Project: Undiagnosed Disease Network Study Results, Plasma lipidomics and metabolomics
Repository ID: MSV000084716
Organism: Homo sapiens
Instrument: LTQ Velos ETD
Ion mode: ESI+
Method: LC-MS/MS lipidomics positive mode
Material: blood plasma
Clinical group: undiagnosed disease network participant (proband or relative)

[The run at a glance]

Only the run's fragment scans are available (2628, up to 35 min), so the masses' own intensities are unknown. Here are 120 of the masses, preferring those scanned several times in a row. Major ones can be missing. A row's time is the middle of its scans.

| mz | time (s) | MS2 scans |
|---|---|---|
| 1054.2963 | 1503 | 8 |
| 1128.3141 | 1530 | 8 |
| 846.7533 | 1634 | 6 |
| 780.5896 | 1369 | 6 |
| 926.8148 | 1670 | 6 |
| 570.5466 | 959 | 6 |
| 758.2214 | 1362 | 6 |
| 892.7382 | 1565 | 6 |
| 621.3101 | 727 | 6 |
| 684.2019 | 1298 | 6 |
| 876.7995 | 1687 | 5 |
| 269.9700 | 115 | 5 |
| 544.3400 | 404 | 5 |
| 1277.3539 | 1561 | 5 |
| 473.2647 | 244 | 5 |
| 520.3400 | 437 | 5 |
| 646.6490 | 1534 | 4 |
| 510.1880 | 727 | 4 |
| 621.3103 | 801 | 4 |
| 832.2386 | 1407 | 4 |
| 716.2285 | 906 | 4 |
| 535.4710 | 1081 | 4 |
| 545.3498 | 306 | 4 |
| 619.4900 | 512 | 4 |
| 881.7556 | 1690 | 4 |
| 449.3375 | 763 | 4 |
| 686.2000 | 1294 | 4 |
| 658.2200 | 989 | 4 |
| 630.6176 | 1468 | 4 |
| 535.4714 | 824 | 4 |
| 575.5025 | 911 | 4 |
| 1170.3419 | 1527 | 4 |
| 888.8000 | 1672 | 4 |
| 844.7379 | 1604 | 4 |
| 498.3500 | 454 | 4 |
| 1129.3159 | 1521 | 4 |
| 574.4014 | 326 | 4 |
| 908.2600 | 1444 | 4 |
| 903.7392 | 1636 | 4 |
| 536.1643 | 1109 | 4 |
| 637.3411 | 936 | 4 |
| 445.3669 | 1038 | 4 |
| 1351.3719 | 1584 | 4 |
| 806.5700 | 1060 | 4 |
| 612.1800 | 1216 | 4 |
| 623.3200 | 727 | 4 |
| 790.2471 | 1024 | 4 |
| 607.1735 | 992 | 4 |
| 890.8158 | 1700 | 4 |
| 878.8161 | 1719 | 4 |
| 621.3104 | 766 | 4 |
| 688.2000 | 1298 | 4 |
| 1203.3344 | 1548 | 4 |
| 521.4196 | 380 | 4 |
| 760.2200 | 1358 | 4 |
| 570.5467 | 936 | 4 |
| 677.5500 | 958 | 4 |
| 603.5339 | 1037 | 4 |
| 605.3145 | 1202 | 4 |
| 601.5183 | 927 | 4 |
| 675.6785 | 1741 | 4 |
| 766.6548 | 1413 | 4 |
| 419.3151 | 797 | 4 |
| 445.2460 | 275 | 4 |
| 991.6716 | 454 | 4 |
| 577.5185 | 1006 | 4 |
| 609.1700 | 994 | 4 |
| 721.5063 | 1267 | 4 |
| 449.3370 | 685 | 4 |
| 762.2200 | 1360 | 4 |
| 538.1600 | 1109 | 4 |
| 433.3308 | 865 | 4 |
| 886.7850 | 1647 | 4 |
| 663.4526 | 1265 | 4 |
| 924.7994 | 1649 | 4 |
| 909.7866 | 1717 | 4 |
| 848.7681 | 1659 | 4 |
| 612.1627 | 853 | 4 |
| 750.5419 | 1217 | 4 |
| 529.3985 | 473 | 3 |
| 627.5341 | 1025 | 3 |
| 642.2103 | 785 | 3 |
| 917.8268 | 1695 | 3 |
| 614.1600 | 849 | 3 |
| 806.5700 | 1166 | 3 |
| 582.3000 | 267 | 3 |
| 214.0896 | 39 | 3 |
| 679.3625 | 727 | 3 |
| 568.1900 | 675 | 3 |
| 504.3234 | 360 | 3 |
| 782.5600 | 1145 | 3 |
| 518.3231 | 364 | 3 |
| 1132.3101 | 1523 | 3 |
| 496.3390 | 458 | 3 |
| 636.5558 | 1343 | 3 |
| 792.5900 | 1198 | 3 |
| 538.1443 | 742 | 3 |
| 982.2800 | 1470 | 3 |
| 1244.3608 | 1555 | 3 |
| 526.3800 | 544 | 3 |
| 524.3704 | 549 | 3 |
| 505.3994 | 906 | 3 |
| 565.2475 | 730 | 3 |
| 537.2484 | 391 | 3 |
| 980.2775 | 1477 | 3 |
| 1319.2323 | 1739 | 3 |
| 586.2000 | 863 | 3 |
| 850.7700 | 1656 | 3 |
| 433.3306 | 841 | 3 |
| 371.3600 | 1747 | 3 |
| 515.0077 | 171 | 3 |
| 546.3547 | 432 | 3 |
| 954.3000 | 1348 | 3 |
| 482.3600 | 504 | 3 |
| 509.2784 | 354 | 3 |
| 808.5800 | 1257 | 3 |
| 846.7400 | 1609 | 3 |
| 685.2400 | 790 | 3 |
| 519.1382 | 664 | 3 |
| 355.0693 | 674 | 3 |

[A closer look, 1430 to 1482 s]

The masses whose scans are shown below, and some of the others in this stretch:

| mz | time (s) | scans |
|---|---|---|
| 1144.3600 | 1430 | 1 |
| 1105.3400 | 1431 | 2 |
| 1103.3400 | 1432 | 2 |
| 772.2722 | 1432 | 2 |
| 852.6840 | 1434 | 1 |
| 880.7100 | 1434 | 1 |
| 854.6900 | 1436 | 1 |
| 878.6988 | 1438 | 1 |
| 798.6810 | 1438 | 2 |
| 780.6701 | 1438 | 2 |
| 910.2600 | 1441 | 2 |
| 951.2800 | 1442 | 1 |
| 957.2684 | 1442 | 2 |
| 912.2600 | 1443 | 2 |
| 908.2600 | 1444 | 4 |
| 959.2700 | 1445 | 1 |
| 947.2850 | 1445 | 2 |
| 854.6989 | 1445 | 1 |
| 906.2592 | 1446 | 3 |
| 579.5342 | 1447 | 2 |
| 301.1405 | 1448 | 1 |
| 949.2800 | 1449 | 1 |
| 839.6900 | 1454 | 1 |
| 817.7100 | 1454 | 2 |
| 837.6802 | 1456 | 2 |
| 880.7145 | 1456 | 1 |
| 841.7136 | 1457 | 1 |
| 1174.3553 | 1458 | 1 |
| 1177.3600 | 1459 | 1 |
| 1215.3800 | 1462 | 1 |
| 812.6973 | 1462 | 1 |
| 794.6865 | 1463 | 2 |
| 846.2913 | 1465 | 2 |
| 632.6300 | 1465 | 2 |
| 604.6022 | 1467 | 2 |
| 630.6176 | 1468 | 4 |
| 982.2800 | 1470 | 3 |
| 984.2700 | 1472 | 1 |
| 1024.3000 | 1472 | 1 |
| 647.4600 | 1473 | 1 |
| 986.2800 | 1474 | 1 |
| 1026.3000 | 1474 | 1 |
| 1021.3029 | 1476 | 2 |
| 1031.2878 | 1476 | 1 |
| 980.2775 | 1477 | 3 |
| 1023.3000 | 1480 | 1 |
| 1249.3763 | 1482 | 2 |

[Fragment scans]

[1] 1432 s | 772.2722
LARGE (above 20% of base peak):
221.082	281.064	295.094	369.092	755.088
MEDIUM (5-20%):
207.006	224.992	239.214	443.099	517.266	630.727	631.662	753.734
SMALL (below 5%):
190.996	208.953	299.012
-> Likely siloxane background ion. This scan alone may not settle the call.

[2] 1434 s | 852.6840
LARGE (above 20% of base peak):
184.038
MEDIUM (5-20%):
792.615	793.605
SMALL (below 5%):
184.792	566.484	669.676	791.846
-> Likely the lipid PC O-42:4 (C50H94NO7P, [M+H]+). This scan alone may not settle the call.
Assigned peaks:
- 184.038 = C4H11NO5P+

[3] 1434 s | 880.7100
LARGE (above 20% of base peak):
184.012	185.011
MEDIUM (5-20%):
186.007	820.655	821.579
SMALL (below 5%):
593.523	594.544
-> Best ion formula, uncertain: C52H99NO7P+. This scan alone may not settle the call.

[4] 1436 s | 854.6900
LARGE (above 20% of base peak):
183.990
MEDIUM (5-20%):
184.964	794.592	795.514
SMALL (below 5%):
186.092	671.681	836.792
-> Best ion formula, uncertain: C50H95NO7P+. What was isolated is the M+2 isotope of that ion.

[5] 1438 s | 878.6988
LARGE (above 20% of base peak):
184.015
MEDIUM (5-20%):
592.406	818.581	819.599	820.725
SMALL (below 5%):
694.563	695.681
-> Best ion formula, uncertain: C52H97NO7P+.
Assigned peaks:
- 184.015 = C7H7NO3P+

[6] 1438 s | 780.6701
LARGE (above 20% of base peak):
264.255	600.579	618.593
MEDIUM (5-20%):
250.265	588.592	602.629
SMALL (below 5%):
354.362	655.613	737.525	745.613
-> Composition C47H90NO7+; not identified further. This scan alone may not settle the call.

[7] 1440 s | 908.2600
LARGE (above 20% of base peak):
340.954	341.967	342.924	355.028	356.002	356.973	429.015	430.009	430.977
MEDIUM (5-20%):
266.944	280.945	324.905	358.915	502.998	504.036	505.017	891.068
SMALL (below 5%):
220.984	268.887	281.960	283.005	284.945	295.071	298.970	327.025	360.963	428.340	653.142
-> Likely siloxane background ion. This scan alone may not settle the call.

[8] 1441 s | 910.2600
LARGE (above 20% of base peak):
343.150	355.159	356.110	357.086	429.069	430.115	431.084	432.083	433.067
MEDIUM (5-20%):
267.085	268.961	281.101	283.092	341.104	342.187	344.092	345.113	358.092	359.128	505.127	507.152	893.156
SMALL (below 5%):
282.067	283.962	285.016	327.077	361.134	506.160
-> Best ion formula, uncertain: C40H48NO23+.
Assigned peaks:
- 432.083 = C9H22NO18+
- 431.084 = C20H17NO10+•
- 430.115 = C21H20NO9+
- 359.128 = C23H19O4+
- 356.110 = C16H20O9+•
- 355.159 = C14H27O10+
- 345.113 = C22H17O4+
- 344.092 = C21H14NO4+
- 341.104 = C22H15NO3+•
- 281.101 = C14H17O6+

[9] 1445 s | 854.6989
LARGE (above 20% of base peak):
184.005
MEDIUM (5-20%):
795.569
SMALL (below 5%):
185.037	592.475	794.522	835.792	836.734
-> Best ion formula, uncertain: C50H97NO7P+. This scan alone may not settle the call. Some main peaks are unassigned, so the spectrum may be mixed.

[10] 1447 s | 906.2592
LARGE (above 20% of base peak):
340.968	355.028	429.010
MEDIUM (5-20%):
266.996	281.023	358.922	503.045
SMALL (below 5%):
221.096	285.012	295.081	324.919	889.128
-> Likely siloxane background ion. This scan alone may not settle the call.

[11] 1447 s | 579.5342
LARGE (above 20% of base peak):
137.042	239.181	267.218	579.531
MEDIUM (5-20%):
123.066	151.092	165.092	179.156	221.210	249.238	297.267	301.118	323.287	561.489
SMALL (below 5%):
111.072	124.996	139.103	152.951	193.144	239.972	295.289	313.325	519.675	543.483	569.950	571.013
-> Composition C37H71O4+; not identified further. This scan alone may not settle the call.

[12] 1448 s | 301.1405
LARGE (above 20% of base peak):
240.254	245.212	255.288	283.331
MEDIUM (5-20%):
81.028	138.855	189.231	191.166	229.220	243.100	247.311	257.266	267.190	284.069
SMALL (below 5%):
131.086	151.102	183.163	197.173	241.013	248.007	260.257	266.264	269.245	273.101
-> Composition C16H22NaO4+; not identified further. This ion alone may not settle the call.

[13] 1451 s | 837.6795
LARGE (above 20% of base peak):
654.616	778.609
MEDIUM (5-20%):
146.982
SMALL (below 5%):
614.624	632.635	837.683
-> Likely the lipid SM 42:1;O2 (C47H95N2O6P, [M+Na]+).
Assigned peaks:
- 837.683 = C47H95N2NaO6P+ (precursor)
- 778.609 = C44H86NNaO6P+
- 146.982 = C2H5NaO4P+

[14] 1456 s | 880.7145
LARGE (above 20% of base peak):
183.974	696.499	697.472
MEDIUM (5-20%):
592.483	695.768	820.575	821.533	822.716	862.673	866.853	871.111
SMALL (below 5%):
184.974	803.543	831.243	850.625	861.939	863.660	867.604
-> Best ion formula, uncertain: C52H99NO7P+. Some main peaks are unassigned, so the spectrum may be mixed.

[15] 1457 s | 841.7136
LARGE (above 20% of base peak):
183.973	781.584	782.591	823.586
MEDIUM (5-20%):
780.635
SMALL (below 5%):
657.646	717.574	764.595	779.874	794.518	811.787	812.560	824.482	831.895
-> Best ion formula, uncertain: C49H98N2O6P+. This scan alone may not settle the call. Some main peaks are unassigned, so the spectrum may be mixed.

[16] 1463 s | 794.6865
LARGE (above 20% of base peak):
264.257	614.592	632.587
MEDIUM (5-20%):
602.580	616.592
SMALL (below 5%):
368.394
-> Composition C48H92NO7+; not identified further. This scan alone may not settle the call.

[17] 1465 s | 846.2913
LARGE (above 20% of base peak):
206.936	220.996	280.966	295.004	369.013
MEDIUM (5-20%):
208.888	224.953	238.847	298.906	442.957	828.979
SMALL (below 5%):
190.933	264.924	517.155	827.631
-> Likely siloxane background ion. This scan alone may not settle the call.

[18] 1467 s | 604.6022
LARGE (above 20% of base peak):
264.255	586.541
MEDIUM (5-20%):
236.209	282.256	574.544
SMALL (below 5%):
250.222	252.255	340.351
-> Composition C40H78NO2+; not identified further. This scan alone may not settle the call. Some main peaks are unassigned, so the spectrum may be mixed.

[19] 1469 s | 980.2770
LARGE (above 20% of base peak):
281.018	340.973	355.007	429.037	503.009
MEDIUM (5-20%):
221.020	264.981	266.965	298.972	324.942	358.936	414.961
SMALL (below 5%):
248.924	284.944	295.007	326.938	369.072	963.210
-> Likely formula C45H51NO22 ([M+Na]+, ion C45H51NNaO22+). This scan alone may not settle the call.
Assigned peaks:
- 503.009 = C21H11O15+

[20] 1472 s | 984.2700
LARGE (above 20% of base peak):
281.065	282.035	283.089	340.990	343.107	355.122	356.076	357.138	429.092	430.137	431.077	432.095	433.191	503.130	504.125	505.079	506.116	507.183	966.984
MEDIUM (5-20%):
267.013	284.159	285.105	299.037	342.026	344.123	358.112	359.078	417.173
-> Likely siloxane background ion. This scan alone may not settle the call.

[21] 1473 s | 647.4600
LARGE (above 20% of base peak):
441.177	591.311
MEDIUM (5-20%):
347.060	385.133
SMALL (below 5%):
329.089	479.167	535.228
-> Best ion formula, uncertain: C42H64O3P+. This scan alone may not settle the call. Some main peaks are unassigned, so the spectrum may be mixed.

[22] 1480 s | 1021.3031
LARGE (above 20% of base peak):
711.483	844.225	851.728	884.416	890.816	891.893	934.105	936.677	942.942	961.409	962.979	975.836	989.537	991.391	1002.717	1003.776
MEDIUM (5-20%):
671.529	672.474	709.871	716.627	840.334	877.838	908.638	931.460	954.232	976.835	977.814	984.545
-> Best ion formula, uncertain: C47H54N2NaO22+. This ion alone may not settle the call. Some main peaks are unassigned, so the spectrum may be mixed.

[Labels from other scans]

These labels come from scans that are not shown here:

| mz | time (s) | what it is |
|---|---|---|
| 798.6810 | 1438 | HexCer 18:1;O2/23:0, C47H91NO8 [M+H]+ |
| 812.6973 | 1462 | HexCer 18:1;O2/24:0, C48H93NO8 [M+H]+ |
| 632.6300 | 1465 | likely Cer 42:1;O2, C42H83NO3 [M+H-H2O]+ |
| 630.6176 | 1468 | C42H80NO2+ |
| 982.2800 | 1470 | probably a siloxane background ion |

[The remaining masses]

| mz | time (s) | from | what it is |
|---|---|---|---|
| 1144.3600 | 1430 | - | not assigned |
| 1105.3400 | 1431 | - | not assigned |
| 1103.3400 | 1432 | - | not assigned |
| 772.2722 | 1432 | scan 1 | probably a siloxane background ion |
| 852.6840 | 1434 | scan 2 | likely PC O-42:4, C50H94NO7P [M+H]+ |
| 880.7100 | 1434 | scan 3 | tentatively C52H99NO7P+ |
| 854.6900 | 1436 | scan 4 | perhaps an isotope peak of C50H95NO7P+ |
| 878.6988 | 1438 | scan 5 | tentatively C52H97NO7P+ |
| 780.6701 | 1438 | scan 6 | probably C47H90NO7+ |
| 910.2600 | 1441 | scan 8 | tentatively C40H48NO23+ |
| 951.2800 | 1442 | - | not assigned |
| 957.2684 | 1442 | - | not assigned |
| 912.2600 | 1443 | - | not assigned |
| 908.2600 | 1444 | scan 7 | probably a siloxane background ion |
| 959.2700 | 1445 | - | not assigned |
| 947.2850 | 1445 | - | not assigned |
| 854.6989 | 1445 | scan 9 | tentatively C50H97NO7P+ (the spectrum may be mixed) |
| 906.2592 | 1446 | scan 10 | probably a siloxane background ion |
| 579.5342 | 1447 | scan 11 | probably C37H71O4+ |
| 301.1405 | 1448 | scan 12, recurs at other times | probably C16H22NaO4+ (perhaps background, or a peak's tail) |
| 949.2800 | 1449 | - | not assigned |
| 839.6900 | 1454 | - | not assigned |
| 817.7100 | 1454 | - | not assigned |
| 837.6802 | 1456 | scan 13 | likely SM 42:1;O2, C47H95N2O6P [M+Na]+ |
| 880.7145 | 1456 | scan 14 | tentatively C52H99NO7P+ (the spectrum may be mixed) |
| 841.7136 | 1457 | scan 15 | tentatively C49H98N2O6P+ (the spectrum may be mixed) |
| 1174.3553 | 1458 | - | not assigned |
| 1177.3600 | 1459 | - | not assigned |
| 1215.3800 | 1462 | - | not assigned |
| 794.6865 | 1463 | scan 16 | probably C48H92NO7+ |
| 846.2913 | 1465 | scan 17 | probably a siloxane background ion |
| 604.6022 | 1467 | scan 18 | probably C40H78NO2+ (the spectrum may be mixed) |
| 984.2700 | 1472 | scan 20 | probably a siloxane background ion |
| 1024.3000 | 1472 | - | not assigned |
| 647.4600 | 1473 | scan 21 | tentatively C42H64O3P+ (the spectrum may be mixed) |
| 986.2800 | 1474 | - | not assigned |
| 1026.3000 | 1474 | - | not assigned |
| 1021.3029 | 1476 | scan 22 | tentatively C47H54N2NaO22+ (the spectrum may be mixed) |
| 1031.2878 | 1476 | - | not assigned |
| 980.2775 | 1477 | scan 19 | probably C45H51NO22 [M+Na]+ |
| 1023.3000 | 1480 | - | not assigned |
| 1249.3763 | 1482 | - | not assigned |